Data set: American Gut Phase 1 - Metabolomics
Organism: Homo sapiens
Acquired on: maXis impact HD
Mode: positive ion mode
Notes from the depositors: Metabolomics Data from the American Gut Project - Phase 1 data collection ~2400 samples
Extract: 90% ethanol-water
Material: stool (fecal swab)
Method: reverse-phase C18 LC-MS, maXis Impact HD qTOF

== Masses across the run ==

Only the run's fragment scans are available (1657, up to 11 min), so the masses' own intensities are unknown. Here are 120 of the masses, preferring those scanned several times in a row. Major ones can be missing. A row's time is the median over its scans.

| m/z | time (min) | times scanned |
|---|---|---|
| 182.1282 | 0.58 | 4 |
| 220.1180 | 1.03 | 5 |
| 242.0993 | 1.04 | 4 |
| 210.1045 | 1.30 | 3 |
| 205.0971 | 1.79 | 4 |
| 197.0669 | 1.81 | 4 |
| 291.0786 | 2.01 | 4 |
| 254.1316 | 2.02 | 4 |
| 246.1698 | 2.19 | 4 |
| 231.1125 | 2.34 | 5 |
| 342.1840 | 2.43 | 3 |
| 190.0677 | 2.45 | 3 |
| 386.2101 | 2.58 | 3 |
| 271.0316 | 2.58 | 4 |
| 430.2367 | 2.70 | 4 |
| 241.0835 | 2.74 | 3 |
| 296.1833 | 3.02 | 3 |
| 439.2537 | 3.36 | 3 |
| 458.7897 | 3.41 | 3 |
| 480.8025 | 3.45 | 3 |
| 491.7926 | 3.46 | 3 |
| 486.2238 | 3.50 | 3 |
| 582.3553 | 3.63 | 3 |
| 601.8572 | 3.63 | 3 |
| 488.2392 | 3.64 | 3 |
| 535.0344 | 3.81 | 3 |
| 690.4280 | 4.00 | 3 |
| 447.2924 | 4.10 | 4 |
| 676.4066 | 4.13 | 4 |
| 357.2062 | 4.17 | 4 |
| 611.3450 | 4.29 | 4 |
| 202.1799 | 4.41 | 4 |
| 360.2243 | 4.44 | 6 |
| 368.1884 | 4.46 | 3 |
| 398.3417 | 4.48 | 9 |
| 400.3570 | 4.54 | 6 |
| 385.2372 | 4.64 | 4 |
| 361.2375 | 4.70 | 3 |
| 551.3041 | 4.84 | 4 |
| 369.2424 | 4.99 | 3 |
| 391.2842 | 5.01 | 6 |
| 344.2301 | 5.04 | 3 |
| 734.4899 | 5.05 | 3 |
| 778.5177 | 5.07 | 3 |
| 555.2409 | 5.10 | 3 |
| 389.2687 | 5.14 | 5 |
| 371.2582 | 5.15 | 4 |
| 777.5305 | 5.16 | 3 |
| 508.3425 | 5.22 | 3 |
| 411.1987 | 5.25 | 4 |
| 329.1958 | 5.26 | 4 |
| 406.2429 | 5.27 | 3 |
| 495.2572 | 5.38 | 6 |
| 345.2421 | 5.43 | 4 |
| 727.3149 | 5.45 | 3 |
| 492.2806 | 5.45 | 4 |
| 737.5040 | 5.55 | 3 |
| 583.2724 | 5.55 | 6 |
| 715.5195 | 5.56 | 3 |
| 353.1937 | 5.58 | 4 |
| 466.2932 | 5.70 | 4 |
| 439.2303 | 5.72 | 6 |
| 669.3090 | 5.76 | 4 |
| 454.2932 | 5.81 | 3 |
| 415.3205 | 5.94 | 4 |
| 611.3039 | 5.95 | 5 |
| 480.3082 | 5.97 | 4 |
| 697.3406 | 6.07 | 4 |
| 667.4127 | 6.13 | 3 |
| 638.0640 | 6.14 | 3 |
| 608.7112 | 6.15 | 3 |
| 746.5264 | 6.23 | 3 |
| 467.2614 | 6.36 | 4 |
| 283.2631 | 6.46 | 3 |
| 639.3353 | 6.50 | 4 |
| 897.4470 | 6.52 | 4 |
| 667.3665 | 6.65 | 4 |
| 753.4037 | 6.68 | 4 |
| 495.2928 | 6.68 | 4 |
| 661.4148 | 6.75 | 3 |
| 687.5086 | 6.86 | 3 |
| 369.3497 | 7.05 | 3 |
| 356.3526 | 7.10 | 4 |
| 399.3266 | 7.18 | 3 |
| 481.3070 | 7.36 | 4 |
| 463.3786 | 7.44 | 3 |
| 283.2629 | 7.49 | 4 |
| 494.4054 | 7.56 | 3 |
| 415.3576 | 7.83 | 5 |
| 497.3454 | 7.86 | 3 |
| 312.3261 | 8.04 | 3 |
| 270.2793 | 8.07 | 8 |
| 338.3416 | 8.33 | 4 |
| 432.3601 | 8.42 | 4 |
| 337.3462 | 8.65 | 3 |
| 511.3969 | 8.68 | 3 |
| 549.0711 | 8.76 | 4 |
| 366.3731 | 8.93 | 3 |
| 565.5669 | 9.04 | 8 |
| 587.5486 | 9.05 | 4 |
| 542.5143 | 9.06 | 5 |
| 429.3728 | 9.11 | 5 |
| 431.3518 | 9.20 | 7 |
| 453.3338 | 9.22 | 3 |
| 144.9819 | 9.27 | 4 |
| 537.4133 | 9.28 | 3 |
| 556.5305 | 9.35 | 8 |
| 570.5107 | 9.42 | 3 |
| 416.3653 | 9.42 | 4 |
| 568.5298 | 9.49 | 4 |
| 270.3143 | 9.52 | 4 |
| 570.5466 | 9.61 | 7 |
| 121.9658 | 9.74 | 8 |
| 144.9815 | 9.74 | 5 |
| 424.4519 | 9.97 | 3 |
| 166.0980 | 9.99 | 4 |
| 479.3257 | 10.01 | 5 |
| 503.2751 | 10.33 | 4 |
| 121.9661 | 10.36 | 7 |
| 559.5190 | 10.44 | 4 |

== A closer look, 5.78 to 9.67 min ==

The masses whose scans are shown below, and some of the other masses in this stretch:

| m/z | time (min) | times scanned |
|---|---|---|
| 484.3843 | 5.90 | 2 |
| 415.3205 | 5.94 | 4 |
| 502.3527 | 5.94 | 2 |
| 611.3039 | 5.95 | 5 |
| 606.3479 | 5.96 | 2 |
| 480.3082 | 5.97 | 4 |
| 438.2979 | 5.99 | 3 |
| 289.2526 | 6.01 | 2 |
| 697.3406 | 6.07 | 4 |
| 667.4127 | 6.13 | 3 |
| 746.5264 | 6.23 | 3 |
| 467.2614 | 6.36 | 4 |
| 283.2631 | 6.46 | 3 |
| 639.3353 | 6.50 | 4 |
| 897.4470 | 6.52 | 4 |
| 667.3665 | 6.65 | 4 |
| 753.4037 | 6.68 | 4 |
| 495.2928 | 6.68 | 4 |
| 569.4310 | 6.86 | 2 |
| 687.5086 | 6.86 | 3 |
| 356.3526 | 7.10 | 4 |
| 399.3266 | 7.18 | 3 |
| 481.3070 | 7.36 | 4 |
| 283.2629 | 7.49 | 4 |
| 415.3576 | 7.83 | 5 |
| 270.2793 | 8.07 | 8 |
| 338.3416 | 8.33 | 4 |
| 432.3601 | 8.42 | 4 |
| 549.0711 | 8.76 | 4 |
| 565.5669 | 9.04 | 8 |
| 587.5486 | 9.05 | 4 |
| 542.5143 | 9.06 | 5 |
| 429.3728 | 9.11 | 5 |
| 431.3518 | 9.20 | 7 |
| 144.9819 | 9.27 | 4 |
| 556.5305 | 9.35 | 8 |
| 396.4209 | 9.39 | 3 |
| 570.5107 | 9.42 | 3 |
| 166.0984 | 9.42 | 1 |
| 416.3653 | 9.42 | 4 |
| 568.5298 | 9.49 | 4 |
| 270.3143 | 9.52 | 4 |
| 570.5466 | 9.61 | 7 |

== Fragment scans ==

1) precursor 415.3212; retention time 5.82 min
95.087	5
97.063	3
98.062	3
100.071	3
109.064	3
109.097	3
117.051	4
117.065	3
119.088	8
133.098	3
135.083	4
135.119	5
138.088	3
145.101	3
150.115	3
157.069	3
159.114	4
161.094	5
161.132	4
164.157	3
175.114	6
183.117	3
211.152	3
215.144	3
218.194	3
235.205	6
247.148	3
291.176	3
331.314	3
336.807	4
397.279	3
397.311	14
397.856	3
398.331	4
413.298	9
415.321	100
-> Composition C27H43O3+; not identified further.

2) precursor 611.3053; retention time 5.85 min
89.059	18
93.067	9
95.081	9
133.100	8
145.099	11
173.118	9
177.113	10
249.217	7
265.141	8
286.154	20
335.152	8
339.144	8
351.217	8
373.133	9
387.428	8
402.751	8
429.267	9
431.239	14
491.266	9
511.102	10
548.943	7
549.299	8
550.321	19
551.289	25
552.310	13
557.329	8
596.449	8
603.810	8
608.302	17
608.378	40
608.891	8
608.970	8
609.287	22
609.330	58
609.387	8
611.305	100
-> Ion formula probably C29H48NaO12+. A better scan would help confirm this.

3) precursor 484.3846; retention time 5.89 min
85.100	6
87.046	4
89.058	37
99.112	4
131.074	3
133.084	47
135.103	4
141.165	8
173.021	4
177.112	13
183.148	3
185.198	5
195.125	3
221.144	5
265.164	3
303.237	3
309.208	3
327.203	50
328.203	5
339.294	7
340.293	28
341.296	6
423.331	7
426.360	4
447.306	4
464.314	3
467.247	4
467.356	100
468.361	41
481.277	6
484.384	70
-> Ion formula probably C24H54NO8+. A better scan would help confirm this.

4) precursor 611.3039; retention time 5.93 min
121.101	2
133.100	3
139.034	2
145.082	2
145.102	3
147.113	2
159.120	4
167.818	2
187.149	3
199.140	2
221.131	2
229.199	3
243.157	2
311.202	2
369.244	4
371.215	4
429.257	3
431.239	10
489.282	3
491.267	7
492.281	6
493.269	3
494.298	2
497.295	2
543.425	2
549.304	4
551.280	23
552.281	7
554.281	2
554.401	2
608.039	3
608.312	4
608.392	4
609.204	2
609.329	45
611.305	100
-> Ion formula probably C29H48NaO12+. A better scan would help confirm this.

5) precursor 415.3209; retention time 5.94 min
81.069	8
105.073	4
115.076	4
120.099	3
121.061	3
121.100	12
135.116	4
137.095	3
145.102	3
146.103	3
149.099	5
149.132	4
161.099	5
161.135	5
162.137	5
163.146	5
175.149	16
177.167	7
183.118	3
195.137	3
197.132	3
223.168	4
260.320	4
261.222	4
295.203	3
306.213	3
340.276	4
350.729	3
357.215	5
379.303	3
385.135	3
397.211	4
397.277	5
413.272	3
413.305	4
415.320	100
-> Ion formula probably C27H43O3+.

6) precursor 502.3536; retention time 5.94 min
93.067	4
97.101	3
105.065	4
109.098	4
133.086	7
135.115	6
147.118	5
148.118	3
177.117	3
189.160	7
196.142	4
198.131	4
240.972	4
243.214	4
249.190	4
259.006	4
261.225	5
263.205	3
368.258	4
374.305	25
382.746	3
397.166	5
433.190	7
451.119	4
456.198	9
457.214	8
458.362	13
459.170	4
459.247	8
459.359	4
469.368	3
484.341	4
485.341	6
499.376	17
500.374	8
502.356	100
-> Neutral losses: H2O to 484.341, CO2 to 458.362. Small ions: 147.118 C11H15+, 133.086 C6H13O3+, 105.065 C3H9N2O2+, 97.101 C7H13+.

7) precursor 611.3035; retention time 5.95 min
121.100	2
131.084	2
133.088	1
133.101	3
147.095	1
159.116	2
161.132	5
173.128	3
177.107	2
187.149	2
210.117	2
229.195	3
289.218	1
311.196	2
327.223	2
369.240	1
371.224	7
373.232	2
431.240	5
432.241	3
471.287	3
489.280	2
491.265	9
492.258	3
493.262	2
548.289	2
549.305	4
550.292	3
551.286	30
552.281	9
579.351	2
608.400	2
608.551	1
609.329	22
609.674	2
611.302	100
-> Ion formula probably C29H48NaO12+. A better scan would help confirm this. Estimated probability 0.86.
Fragment ions: 121.100 = C9H13+; 133.101 = C10H13+; 159.116 = C12H15+; 161.132 = C12H17+; 187.149 = C14H19+; 229.195 = C17H25+; 311.196 = C19H28NaO2+; 369.240 = C22H34NaO3+; 373.232 = C21H34NaO4+; 431.240 = C23H36NaO6+; 489.280 = C26H42NaO7+; 491.265 = C27H39O8+; 492.258 = C23H40O11+•; 549.305 = C28H46NaO9+ loss of CH2O3; 551.286 = C29H43O10+; 611.302 = C29H48NaO12+ (precursor)

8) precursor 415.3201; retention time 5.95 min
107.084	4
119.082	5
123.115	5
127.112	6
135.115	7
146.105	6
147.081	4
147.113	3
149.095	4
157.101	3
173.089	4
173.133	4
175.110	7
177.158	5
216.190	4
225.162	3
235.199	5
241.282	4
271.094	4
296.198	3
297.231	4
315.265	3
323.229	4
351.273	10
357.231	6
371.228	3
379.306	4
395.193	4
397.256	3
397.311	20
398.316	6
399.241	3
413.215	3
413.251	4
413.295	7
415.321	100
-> Composition C27H43O3+; not identified further.

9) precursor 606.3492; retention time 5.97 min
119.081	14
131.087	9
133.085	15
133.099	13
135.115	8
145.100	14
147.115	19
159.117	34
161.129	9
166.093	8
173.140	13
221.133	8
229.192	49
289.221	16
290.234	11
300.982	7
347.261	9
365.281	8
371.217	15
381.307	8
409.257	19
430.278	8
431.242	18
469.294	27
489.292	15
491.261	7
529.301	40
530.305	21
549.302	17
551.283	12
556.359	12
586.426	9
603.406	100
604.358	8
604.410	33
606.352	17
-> Ion formula probably C29H52NO12+. A better scan would help confirm this. Some main peaks are unassigned, so the spectrum may be mixed.

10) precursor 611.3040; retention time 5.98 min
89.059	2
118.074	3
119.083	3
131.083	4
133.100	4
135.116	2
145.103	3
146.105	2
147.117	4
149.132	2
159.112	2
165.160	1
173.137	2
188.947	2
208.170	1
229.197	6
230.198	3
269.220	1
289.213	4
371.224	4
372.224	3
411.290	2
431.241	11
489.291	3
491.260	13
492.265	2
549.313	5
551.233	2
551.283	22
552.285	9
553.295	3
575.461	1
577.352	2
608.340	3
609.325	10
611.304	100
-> Ion formula probably C29H48NaO12+. A better scan would help confirm this. Estimated probability 0.80.
Fragment ions: 89.059 = C4H9O2+; 135.116 = C10H15+; 147.117 = C11H15+; 149.132 = C11H17+; 289.213 = C17H30NaO2+; 372.224 = C21H33NaO4+•; 411.290 = C27H39O3+; 431.241 = C23H36NaO6+; 489.291 = C21H45O12+; 553.295 = C27H46NaO10+ loss of C2H2O2; 611.304 = C29H48NaO12+ (precursor)

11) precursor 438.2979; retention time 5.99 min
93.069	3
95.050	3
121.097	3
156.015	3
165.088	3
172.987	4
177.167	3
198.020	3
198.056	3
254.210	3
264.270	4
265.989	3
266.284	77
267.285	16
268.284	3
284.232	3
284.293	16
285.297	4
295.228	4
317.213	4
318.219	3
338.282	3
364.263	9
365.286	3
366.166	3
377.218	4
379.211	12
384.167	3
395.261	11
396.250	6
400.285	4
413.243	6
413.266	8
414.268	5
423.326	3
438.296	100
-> Tentatively the lipid LPE O-16:1 (C21H44NO6P, [M+H]+). Estimated probability 0.58.
Fragment ions: 264.270 = C18H34N+; 266.284 = C18H36N+; 284.293 = C18H38NO+; 295.228 = C18H31O3+; 318.219 = C16H33NO3P+; 396.250 = C18H39NO6P+ loss of C3H6; 438.296 = C21H45NO6P+ (precursor)

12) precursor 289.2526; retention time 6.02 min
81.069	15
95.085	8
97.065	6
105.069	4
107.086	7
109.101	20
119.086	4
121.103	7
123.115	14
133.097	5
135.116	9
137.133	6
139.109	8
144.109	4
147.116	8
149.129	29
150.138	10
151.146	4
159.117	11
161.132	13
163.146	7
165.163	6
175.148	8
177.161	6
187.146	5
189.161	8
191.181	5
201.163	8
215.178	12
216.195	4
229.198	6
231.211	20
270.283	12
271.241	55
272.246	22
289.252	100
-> Composition C20H33O+; not identified further. Estimated probability 1.00.
Fragment ions: 81.069 = C6H9+; 95.085 = C7H11+; 97.065 = C6H9O+; 105.069 = C8H9+; 107.086 = C8H11+; 109.101 = C8H13+; 119.086 = C9H11+; 135.116 = C10H15+; 137.133 = C10H17+; 147.116 = C11H15+; 159.117 = C12H15+; 161.132 = C12H17+; 165.163 = C12H21+; 175.148 = C13H19+; 201.163 = C15H21+ loss of C5H12O; 215.178 = C16H23+ loss of C4H10O; 231.211 = C17H27+ loss of C3H6O; 271.241 = C20H31+ loss of H2O; 289.252 = C20H33O+ (precursor)

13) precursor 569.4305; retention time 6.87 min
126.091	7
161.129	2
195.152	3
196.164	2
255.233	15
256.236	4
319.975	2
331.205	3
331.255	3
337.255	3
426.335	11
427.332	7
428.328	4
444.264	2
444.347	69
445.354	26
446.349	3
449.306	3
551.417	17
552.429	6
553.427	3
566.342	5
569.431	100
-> Candidate ion formulas, none certain: C35H57N2O4+, score 0.89. If C35H57N2O4+: peaks explained: 551.417 C35H55N2O3+, 444.347 C28H46NO3+, 427.332 C27H43N2O2+, 426.335 C28H44NO2+, 126.091 C7H12NO+. Neutral losses: H2O to 551.417.

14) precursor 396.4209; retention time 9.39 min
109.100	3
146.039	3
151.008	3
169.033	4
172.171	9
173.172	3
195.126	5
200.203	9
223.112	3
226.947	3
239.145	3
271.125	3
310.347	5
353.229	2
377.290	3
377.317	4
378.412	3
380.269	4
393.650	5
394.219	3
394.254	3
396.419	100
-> Ion formula probably C26H54NO+. A better scan would help confirm this.

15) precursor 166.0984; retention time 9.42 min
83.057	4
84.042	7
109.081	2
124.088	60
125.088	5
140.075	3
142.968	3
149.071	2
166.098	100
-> Ion formula probably C8H12N3O+. A better scan would help confirm this.

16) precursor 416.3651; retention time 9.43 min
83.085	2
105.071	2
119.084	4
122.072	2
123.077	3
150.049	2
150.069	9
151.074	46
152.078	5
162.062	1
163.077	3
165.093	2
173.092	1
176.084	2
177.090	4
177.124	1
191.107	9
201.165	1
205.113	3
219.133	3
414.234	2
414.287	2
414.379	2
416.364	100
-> Candidate ion formulas, none certain: C24H51NO2P+, score 0.13. Small ions: 119.084 C9H11+.

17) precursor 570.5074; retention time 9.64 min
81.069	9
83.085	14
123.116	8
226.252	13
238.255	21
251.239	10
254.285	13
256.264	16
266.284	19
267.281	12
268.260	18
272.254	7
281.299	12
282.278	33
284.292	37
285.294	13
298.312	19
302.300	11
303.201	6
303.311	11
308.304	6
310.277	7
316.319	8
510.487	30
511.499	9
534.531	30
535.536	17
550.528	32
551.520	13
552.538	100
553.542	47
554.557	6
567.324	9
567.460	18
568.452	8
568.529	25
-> Ion formula probably C34H68NO5+. A better scan would help confirm this.

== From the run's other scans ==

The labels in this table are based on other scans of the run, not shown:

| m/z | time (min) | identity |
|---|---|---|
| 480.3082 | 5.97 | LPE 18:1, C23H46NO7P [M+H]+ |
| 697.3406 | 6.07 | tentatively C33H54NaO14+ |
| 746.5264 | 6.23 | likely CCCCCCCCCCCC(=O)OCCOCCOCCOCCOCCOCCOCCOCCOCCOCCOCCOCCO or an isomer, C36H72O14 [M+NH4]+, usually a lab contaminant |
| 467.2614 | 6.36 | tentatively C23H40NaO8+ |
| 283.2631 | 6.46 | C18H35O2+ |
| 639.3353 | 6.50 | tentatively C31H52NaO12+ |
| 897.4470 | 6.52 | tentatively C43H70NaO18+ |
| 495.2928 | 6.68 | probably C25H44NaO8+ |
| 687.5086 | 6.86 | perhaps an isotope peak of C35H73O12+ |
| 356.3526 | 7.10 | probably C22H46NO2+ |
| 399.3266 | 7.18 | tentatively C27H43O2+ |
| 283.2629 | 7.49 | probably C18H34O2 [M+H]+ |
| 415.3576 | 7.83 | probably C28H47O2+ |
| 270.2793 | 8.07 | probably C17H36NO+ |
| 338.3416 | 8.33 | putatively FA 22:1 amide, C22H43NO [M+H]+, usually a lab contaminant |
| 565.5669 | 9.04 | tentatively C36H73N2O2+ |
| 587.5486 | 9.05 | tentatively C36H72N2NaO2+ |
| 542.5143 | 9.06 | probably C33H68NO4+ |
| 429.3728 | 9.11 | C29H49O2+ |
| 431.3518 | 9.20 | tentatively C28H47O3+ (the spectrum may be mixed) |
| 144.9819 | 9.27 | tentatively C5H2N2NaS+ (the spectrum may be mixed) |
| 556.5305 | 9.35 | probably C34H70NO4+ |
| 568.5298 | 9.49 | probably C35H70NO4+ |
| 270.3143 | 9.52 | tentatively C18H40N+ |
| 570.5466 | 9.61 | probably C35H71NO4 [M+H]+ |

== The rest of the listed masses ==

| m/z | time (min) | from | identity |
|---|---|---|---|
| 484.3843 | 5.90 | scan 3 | tentatively C24H54NO8+ |
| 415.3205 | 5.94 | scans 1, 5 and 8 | probably C27H43O3+ |
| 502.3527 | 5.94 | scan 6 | unknown |
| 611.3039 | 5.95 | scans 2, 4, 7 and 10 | tentatively C29H48NaO12+ |
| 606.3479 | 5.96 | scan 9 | tentatively C29H52NO12+ (the spectrum may be mixed) |
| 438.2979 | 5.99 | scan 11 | tentatively LPE O-16:1, C21H44NO6P [M+H]+ |
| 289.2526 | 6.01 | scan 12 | C20H33O+ |
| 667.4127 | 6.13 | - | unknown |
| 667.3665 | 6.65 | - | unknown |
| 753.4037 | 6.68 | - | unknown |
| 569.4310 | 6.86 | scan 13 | unknown |
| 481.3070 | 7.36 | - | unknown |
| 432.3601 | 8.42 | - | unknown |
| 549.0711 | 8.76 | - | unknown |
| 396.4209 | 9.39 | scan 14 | tentatively C26H54NO+ |
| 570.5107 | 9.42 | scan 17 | tentatively C34H68NO5+ |
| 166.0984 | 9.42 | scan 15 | tentatively C8H12N3O+ |
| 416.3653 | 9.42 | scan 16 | unknown |